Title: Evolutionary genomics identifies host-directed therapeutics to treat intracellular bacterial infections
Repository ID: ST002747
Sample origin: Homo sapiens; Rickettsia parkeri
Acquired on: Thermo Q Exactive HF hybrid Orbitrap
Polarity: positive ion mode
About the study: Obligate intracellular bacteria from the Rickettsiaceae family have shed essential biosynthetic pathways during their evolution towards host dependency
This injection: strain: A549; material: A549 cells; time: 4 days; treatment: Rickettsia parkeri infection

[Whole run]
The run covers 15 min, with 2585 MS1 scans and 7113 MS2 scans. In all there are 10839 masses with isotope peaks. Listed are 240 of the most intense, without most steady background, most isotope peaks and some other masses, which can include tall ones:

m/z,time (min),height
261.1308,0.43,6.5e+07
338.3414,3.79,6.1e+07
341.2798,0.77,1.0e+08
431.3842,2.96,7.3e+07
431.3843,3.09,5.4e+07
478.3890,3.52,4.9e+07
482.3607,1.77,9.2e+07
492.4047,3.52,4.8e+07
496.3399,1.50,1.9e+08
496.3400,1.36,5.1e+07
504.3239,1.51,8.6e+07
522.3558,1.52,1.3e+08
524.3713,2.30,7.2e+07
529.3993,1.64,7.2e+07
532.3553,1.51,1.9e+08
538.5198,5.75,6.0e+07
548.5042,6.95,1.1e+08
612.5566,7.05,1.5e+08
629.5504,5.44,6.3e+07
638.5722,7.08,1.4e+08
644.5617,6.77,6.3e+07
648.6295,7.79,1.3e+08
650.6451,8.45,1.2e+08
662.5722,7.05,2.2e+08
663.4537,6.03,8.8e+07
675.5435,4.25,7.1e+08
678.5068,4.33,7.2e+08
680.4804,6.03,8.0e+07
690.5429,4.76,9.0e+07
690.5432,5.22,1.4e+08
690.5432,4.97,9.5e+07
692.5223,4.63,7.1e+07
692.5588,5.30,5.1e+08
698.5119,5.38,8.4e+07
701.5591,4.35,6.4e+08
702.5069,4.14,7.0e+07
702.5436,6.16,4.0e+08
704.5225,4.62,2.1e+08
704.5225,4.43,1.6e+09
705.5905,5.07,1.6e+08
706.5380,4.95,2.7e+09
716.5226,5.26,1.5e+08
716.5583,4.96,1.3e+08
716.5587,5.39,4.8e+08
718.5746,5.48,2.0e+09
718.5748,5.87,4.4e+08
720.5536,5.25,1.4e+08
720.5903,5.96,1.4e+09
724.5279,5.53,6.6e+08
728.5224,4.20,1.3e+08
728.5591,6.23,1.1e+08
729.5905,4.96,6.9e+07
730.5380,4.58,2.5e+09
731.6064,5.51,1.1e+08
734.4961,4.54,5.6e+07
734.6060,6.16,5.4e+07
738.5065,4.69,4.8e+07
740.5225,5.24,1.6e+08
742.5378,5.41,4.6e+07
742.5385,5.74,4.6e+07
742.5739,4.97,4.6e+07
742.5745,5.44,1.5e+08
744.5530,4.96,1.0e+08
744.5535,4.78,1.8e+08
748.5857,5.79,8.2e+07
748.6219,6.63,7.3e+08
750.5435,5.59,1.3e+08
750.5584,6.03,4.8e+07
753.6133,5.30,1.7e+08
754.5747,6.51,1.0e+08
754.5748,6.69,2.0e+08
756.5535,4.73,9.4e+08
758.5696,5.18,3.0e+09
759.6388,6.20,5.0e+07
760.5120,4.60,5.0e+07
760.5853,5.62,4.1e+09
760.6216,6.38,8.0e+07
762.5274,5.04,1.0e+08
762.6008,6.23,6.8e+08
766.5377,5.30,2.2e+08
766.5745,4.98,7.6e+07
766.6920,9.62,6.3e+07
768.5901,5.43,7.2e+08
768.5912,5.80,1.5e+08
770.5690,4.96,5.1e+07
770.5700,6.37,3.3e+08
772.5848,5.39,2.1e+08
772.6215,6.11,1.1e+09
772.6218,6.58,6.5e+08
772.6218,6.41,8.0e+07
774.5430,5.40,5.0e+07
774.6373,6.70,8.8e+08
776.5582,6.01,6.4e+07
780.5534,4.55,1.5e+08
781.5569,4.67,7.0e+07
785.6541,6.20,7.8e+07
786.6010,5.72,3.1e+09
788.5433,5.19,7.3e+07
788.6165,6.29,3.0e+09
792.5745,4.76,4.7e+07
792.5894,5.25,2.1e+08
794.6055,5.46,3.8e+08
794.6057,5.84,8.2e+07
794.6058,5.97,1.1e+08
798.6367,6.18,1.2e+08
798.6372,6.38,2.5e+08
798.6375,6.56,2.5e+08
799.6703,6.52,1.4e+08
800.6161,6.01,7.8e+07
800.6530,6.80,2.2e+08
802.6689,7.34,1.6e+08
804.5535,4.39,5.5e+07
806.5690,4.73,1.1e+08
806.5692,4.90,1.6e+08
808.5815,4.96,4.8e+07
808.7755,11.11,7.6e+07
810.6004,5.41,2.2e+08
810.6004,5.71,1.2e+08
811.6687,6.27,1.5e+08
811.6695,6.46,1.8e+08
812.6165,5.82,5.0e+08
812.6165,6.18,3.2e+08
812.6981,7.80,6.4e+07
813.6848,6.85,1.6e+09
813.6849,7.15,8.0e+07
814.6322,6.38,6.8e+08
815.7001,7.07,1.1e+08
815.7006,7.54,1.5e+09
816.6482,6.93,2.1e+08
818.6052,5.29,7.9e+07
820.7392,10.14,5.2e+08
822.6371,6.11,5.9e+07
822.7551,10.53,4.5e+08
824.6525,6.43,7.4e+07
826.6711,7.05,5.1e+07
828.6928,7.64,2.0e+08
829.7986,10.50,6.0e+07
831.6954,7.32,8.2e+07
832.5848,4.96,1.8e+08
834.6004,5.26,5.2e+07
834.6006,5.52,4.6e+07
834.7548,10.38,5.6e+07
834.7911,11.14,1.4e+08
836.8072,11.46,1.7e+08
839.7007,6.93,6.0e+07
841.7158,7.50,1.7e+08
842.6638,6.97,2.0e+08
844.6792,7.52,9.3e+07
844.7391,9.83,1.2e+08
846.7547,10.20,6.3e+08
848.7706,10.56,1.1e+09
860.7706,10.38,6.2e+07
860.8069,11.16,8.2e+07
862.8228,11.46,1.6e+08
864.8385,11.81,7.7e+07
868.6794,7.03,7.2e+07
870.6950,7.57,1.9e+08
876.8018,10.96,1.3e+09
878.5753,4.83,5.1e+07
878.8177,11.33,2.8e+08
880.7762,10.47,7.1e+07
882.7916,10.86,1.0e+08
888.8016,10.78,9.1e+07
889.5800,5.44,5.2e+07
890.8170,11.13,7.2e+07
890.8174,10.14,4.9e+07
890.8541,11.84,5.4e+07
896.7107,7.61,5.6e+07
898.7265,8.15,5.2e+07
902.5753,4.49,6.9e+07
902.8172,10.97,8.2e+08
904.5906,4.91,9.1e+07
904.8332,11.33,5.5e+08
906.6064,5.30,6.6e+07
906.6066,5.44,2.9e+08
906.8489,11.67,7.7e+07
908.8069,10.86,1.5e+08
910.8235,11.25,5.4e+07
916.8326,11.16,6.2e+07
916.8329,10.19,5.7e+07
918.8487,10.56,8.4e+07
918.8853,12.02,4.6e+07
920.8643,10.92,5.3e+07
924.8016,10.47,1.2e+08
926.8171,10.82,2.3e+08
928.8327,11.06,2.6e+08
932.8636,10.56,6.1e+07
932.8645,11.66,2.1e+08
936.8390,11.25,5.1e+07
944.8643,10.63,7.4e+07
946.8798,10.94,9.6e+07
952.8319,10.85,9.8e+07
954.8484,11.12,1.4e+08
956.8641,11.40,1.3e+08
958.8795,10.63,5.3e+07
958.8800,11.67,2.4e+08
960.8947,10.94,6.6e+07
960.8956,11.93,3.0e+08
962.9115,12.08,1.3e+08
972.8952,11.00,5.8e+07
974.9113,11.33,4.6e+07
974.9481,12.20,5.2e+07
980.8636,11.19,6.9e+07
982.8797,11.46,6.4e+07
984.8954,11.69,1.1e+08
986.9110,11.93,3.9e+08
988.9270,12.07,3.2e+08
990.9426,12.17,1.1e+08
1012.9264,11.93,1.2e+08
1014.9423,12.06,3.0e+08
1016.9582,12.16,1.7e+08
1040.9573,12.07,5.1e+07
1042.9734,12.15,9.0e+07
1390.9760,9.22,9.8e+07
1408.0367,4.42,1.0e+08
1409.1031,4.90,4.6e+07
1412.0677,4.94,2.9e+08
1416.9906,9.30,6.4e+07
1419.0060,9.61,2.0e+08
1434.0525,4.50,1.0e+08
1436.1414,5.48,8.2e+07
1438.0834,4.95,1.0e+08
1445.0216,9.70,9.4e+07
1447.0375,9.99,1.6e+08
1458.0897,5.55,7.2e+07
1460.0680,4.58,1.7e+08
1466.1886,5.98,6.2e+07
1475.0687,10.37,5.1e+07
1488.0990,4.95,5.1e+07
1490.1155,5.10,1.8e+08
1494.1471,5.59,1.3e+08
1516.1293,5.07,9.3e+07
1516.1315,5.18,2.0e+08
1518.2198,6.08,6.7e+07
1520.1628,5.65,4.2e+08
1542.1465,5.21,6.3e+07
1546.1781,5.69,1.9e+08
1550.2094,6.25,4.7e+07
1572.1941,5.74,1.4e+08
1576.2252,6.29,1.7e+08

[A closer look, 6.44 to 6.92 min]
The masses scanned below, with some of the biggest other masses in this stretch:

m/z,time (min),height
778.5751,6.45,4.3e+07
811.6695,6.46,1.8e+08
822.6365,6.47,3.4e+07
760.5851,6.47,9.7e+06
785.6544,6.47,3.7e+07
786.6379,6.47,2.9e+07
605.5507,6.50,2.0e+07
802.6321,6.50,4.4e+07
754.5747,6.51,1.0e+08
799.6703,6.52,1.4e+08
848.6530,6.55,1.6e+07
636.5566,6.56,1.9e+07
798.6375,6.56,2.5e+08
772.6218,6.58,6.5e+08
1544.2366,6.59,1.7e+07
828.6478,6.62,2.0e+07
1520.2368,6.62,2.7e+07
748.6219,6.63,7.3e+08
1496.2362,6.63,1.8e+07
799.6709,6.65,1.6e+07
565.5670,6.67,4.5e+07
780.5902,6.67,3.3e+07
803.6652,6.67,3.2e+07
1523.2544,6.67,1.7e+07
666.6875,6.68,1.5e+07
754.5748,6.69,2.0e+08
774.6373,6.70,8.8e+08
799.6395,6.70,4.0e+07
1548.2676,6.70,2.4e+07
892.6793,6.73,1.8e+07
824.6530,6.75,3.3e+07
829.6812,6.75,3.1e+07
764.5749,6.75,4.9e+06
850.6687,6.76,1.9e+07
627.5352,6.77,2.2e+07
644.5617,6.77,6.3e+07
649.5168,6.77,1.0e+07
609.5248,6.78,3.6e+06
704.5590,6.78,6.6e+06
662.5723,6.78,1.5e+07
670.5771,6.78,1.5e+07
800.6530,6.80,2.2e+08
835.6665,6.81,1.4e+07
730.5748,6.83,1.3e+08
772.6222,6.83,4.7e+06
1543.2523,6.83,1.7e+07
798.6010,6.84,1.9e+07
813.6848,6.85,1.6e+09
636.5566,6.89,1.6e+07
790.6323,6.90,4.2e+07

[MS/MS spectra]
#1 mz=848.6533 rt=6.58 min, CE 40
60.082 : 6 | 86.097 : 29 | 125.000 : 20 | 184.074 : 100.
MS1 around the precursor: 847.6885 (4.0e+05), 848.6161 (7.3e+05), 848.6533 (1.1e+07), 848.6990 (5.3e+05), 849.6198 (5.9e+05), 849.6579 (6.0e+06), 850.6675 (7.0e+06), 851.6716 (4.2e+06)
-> [M+H]+ of PC O-42:6, C50H90NO7P (rule-based lipid annotation).
Annotated peaks:
  60.082: C3H10N+
  86.097: C5H12N+
  125.000: C2H6O4P+
  184.074: C5H15NO4P+

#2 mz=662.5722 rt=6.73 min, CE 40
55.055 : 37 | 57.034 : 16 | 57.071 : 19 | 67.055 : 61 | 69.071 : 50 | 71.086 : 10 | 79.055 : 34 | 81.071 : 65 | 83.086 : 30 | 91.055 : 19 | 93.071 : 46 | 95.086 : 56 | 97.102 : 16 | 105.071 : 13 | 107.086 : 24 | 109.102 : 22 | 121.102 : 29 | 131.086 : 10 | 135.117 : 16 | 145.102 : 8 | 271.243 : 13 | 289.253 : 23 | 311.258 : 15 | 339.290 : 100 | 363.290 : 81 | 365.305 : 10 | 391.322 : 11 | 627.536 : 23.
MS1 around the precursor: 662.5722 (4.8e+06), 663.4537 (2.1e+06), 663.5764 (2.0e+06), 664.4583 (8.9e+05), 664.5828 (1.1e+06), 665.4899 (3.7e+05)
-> Lipid: DG 18:1_20:3 (C41H72O5, [M+NH4]+).
Annotated peaks:
  55.055: C4H7+
  57.034: C3H5O+
  57.071: C4H9+
  67.055: C5H7+
  69.071: C5H9+
  71.086: C5H11+
  79.055: C6H7+
  81.071: C6H9+
  83.086: C6H11+
  91.055: C7H7+
  93.071: C7H9+
  95.086: C7H11+
  97.102: C7H13+
  105.071: C8H9+
  107.086: C8H11+
  109.102: C8H13+
  121.102: C9H13+
  131.086: C10H11+
  135.117: C10H15+
  145.102: C11H13+
  391.322: C25H43O3+

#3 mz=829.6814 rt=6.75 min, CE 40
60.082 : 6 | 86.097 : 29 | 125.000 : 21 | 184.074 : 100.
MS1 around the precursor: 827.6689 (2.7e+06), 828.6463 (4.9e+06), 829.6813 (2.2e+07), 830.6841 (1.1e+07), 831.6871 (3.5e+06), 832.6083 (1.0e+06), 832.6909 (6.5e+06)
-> Ion formula probably C47H94N2O7P+.
Annotated peaks:
  60.082: C3H10N+
  86.097: C5H12N+
  125.000: C2H6O4P+
  184.074: C5H15NO4P+

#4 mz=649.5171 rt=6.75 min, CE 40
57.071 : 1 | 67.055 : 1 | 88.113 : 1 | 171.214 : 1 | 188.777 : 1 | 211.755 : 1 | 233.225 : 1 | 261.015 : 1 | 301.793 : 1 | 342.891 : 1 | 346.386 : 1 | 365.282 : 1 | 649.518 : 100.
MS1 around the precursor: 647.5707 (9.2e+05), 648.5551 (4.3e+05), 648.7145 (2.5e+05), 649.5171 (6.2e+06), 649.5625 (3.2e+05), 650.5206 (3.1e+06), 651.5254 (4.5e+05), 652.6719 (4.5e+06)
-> Composition C41H70NaO4+; not identified further. Another ion of the same compound would help confirm this.

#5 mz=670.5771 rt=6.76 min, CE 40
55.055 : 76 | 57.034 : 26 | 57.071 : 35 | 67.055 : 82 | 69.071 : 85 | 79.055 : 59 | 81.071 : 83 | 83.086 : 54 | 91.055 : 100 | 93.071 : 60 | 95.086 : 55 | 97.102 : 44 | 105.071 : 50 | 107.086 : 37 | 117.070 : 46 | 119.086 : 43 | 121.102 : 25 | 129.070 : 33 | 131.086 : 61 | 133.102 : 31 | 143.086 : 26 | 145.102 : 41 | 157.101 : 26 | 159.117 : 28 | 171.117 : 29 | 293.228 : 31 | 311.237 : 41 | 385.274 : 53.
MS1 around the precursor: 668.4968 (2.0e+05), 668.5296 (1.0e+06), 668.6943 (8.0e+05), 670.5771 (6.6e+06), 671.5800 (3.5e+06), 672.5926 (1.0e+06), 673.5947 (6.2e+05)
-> Ion formula probably C43H76NO4+.
Annotated peaks:
  55.055: C4H7+
  57.034: C3H5O+
  57.071: C4H9+
  67.055: C5H7+
  69.071: C5H9+
  79.055: C6H7+
  81.071: C6H9+
  83.086: C6H11+
  91.055: C7H7+
  93.071: C7H9+
  95.086: C7H11+
  97.102: C7H13+
  105.071: C8H9+
  107.086: C8H11+
  117.070: C9H9+
  119.086: C9H11+
  121.102: C9H13+
  129.070: C10H9+
  131.086: C10H11+
  133.102: C10H13+
  143.086: C11H11+
  145.102: C11H13+
  157.101: C12H13+
  159.117: C12H15+
  171.117: C13H15+
  293.228: C22H29+

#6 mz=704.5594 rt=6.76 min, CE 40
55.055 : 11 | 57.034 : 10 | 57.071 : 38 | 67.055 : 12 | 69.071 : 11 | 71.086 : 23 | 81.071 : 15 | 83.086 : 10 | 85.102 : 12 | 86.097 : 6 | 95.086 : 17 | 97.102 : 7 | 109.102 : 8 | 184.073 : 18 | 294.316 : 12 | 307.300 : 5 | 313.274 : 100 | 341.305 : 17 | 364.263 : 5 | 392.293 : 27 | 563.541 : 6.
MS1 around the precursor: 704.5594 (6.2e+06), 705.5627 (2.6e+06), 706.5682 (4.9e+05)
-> Composition C39H79NO7P+; not identified further.
Annotated peaks:
  55.055: C4H7+
  57.034: C3H5O+
  57.071: C4H9+
  67.055: C5H7+
  69.071: C5H9+
  71.086: C5H11+
  81.071: C6H9+
  83.086: C6H11+
  85.102: C6H13+
  86.097: C5H12N+
  95.086: C7H11+
  97.102: C7H13+
  109.102: C8H13+
  364.263: C18H39NO4P+

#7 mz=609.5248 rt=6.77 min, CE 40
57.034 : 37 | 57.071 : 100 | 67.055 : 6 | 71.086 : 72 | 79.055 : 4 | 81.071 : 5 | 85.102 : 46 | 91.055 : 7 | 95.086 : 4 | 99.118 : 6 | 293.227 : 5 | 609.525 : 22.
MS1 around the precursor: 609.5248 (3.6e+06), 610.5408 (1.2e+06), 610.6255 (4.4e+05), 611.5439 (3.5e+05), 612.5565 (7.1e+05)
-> Elutes with scan 2, and the two masses fit one molecule, C41H72O5, as [M+NH4]+ there and [M+H-2H2O]+ here. So this ion is probably C41H69O3+.
Annotated peaks:
  57.034: C3H5O+
  57.071: C4H9+
  67.055: C5H7+
  71.086: C5H11+
  79.055: C6H7+
  81.071: C6H9+
  85.102: C6H13+
  91.055: C7H7+
  95.086: C7H11+
  99.118: C7H15+
  609.525: C41H69O3+ precursor

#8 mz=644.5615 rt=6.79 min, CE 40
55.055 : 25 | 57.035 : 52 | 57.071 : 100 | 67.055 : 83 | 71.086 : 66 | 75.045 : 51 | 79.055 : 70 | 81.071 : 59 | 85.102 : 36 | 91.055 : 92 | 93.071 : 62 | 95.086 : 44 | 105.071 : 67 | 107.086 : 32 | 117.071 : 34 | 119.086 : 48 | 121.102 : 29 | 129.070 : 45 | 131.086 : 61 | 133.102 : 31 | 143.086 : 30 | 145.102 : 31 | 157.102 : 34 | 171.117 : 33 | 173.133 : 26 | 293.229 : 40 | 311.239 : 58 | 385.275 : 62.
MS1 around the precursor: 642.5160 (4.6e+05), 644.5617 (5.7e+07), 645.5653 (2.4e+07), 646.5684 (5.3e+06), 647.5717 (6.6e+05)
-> Elutes with scan 4, and the two masses fit one molecule, C41H70O4, as [M+Na]+ there and [M+NH4]+ here. The ion is then C41H74NO4+.
Annotated peaks:
  55.055: C4H7+
  57.035: C3H5O+
  57.071: C4H9+
  67.055: C5H7+
  71.086: C5H11+
  75.045: C3H7O2+
  79.055: C6H7+
  81.071: C6H9+
  85.102: C6H13+
  91.055: C7H7+
  93.071: C7H9+
  95.086: C7H11+
  105.071: C8H9+
  107.086: C8H11+
  117.071: C9H9+
  119.086: C9H11+
  121.102: C9H13+
  129.070: C10H9+
  131.086: C10H11+
  133.102: C10H13+
  143.086: C11H11+
  145.102: C11H13+
  157.102: C12H13+
  171.117: C13H15+
  173.133: C13H17+
  293.229: C22H29+
  311.239: C22H31O+

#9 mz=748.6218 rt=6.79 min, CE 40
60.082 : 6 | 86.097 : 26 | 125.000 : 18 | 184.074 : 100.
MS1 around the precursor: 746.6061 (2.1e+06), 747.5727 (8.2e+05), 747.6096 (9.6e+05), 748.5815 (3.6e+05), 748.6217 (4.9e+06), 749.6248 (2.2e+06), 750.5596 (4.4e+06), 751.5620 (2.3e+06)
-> Level 3: PC O-34:0 | C42H86NO7P | [M+H]+.
Annotated peaks:
  60.082: C3H10N+
  86.097: C5H12N+
  125.000: C2H6O4P+
  184.074: C5H15NO4P+

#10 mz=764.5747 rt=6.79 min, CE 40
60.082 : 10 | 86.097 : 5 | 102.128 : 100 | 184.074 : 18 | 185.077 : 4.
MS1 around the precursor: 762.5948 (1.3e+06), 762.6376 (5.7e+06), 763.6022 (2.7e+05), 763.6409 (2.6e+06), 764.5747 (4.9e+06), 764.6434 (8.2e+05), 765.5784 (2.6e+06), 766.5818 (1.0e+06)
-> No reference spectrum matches. No confident formula. By mass alone: 102.128 C6H16N+, 60.082 C3H10N+.

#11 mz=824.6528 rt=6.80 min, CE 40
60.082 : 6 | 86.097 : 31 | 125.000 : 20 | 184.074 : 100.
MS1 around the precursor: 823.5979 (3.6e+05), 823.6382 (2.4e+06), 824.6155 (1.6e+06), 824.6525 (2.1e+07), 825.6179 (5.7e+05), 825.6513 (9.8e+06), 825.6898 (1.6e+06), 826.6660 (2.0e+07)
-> Level 3: PC O-40:4 | C48H90NO7P | [M+H]+. Only the total of carbons and double bonds is known.
Annotated peaks:
  60.082: C3H10N+
  86.097: C5H12N+
  125.000: C2H6O4P+
  184.074: C5H15NO4P+

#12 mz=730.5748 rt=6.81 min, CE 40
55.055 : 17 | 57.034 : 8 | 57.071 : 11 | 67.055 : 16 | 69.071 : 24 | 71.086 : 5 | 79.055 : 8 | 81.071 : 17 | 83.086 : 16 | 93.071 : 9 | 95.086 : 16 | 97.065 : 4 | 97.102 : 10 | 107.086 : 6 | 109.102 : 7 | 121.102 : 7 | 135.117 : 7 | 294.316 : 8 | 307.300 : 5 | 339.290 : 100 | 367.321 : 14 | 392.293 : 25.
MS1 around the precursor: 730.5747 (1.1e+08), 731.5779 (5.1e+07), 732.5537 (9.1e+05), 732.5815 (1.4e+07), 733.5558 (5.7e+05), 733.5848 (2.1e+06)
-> Composition C41H81NO7P+; not identified further.

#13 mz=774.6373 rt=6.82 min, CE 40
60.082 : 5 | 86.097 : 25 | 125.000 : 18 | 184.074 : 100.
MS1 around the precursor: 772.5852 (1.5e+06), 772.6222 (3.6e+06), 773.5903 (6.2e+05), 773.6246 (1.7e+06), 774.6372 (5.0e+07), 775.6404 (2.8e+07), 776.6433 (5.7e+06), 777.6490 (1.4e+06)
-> Lipid: PC O-36:1 (C44H88NO7P, [M+H]+).
Annotated peaks:
  60.082: C3H10N+
  86.097: C5H12N+
  125.000: C2H6O4P+
  184.074: C5H15NO4P+

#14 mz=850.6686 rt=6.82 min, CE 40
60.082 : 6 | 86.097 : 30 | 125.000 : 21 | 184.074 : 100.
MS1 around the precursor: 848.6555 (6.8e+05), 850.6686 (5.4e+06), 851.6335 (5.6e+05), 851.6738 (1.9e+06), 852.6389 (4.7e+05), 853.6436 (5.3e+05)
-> [M+H]+ of PC O-42:5, C50H92NO7P (rule-based lipid annotation).
Annotated peaks:
  60.082: C3H10N+
  86.097: C5H12N+
  125.000: C2H6O4P+
  184.074: C5H15NO4P+

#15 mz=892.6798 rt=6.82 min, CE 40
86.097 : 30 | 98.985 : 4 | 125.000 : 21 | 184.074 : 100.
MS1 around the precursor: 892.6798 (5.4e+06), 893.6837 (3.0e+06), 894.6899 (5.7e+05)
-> [M+H]+ of PC 44:5, C52H94NO8P (rule-based lipid annotation).
Annotated peaks:
  86.097: C5H12N+
  98.985: H4O4P+
  125.000: C2H6O4P+
  184.074: C5H15NO4P+

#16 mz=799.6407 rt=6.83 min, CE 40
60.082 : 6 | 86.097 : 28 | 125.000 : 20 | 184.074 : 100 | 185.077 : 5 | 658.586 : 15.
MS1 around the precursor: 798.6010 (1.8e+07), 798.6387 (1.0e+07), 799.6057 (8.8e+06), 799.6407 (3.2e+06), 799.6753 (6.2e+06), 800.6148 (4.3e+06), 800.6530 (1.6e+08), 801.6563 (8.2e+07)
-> Lipid PC O-38:3 (C46H88NO7P, [M+H]+); chains and positions are not fixed. What was isolated is the M+1 isotope of that ion. The spectrum may be mixed.

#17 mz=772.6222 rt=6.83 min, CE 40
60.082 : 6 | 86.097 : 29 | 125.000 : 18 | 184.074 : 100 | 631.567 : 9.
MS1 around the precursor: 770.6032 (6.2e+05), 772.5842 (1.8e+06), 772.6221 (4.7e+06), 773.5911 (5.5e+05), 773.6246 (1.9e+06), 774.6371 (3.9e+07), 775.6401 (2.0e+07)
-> ether phosphatidylcholine; PC O-36:2; C44H86NO7P; [M+H]+. Only the total of carbons and double bonds is known.
Annotated peaks:
  60.082: C3H10N+
  86.097: C5H12N+
  125.000: C2H6O4P+
  184.074: C5H15NO4P+

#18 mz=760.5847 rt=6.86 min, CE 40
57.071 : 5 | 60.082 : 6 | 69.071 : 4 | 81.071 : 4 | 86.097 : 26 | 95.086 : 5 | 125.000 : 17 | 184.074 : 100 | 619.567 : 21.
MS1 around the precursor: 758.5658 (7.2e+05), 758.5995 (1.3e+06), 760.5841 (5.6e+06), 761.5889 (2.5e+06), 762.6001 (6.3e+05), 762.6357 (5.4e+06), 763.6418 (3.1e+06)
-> Composition C42H83NO8P+; not identified further.
Annotated peaks:
  57.071: C4H9+
  60.082: C3H10N+
  69.071: C5H9+
  81.071: C6H9+
  86.097: C5H12N+
  95.086: C7H11+
  125.000: C2H6O4P+
  184.074: C5H15NO4P+

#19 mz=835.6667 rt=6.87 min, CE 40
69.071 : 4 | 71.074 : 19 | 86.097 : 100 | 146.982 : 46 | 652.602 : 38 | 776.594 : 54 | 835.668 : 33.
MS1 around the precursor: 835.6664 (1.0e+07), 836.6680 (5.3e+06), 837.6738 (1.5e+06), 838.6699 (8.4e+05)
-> Lipid SM 42:2;O2 (C47H93N2O6P, [M+Na]+); chains and positions are not fixed.
Annotated peaks:
  69.071: C5H9+
  86.097: C5H12N+
  835.668: C47H93N2NaO6P+ precursor

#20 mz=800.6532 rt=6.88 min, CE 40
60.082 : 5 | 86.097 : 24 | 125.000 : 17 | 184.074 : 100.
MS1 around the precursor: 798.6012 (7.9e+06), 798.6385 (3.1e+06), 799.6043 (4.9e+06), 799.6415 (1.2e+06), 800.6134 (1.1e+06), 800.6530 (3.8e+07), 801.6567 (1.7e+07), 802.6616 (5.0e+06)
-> [M+H]+ of PC O-38:2, C46H90NO7P (rule-based lipid annotation).
Annotated peaks:
  60.082: C3H10N+
  86.097: C5H12N+
  125.000: C2H6O4P+
  184.074: C5H15NO4P+

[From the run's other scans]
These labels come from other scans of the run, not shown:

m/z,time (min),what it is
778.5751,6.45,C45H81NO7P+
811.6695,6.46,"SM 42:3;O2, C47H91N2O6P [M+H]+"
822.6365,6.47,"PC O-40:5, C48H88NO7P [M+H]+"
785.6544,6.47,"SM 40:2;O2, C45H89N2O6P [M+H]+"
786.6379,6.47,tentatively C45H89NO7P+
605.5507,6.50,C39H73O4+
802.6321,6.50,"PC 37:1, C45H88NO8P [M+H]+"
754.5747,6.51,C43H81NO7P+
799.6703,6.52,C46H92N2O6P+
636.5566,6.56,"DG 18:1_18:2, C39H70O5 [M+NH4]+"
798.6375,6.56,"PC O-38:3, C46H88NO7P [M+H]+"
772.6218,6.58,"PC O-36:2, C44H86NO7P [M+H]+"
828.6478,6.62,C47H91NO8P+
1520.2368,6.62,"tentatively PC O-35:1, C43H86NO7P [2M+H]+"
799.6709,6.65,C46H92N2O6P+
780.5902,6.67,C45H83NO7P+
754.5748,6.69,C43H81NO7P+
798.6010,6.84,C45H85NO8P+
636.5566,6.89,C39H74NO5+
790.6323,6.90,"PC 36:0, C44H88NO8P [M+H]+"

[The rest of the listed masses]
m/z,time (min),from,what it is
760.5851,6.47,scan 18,C42H83NO8P+
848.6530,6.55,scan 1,"PC O-42:6, C50H90NO7P [M+H]+"
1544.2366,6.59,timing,probably [2M+H]+ of the molecule that gives 772.6218 (PC O-36:2)
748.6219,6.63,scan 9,"PC O-34:0, C42H86NO7P [M+H]+"
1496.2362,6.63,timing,probably [2M+H]+ of the molecule that gives 748.6219 (PC O-34:0)
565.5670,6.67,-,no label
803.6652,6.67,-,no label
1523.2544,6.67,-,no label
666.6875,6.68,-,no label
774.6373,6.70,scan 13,"PC O-36:1, C44H88NO7P [M+H]+"
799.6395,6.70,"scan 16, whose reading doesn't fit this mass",no label
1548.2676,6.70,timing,probably [2M+H]+ of the molecule that gives 774.6373 (PC O-36:1)
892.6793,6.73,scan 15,"PC 44:5, C52H94NO8P [M+H]+"
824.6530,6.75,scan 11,"PC O-40:4, C48H90NO7P [M+H]+"
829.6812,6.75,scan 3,tentatively C47H94N2O7P+
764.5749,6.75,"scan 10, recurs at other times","no label (perhaps background, or a peak's tail)"
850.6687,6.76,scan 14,"PC O-42:5, C50H92NO7P [M+H]+"
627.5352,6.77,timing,probably [M+H-H2O]+ of the molecule that gives 662.5723 (DG 18:1_20:3)
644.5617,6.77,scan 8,tentatively C41H74NO4+
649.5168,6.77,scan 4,probably C41H70NaO4+
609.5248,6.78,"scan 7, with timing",probably [M+H-2H2O]+ of the molecule that gives 662.5723 (DG 18:1_20:3)
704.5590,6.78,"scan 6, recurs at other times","C39H79NO7P+ (perhaps background, or a peak's tail)"
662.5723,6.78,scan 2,"DG 18:1_20:3, C41H72O5 [M+NH4]+"
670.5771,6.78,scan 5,tentatively C43H76NO4+
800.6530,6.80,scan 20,"PC O-38:2, C46H90NO7P [M+H]+"
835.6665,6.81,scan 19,"SM 42:2;O2, C47H93N2O6P [M+Na]+"
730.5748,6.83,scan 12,probably C41H81NO7P+
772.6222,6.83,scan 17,"PC O-36:2, C44H86NO7P [M+H]+"
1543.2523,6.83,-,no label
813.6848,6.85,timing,probably [M+H]+ of the molecule that gives 835.6665 (SM 42:2;O2)

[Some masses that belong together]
- At 6.58 min, 2 masses probably come from one molecule, PC O-36:2 (C44H86NO7P): 772.6218 [M+H]+ and 1544.2366 [2M+H]+.
- At 6.63 min, 2 masses probably come from one molecule, PC O-34:0 (C42H86NO7P): 748.6219 [M+H]+ and 1496.2362 [2M+H]+.
- At 6.70 min, 2 masses probably come from one molecule, PC O-36:1 (C44H88NO7P): 774.6373 [M+H]+ and 1548.2676 [2M+H]+.
- At 6.78 min, 3 masses probably come from one molecule, DG 18:1_20:3 (C41H72O5): 662.5723 [M+NH4]+, 627.5352 [M+H-H2O]+ and 609.5248 [M+H-2H2O]+.
- At 6.81 min, 2 masses probably come from one molecule, SM 42:2;O2 (C47H93N2O6P): 835.6665 [M+Na]+ and 813.6848 [M+H]+.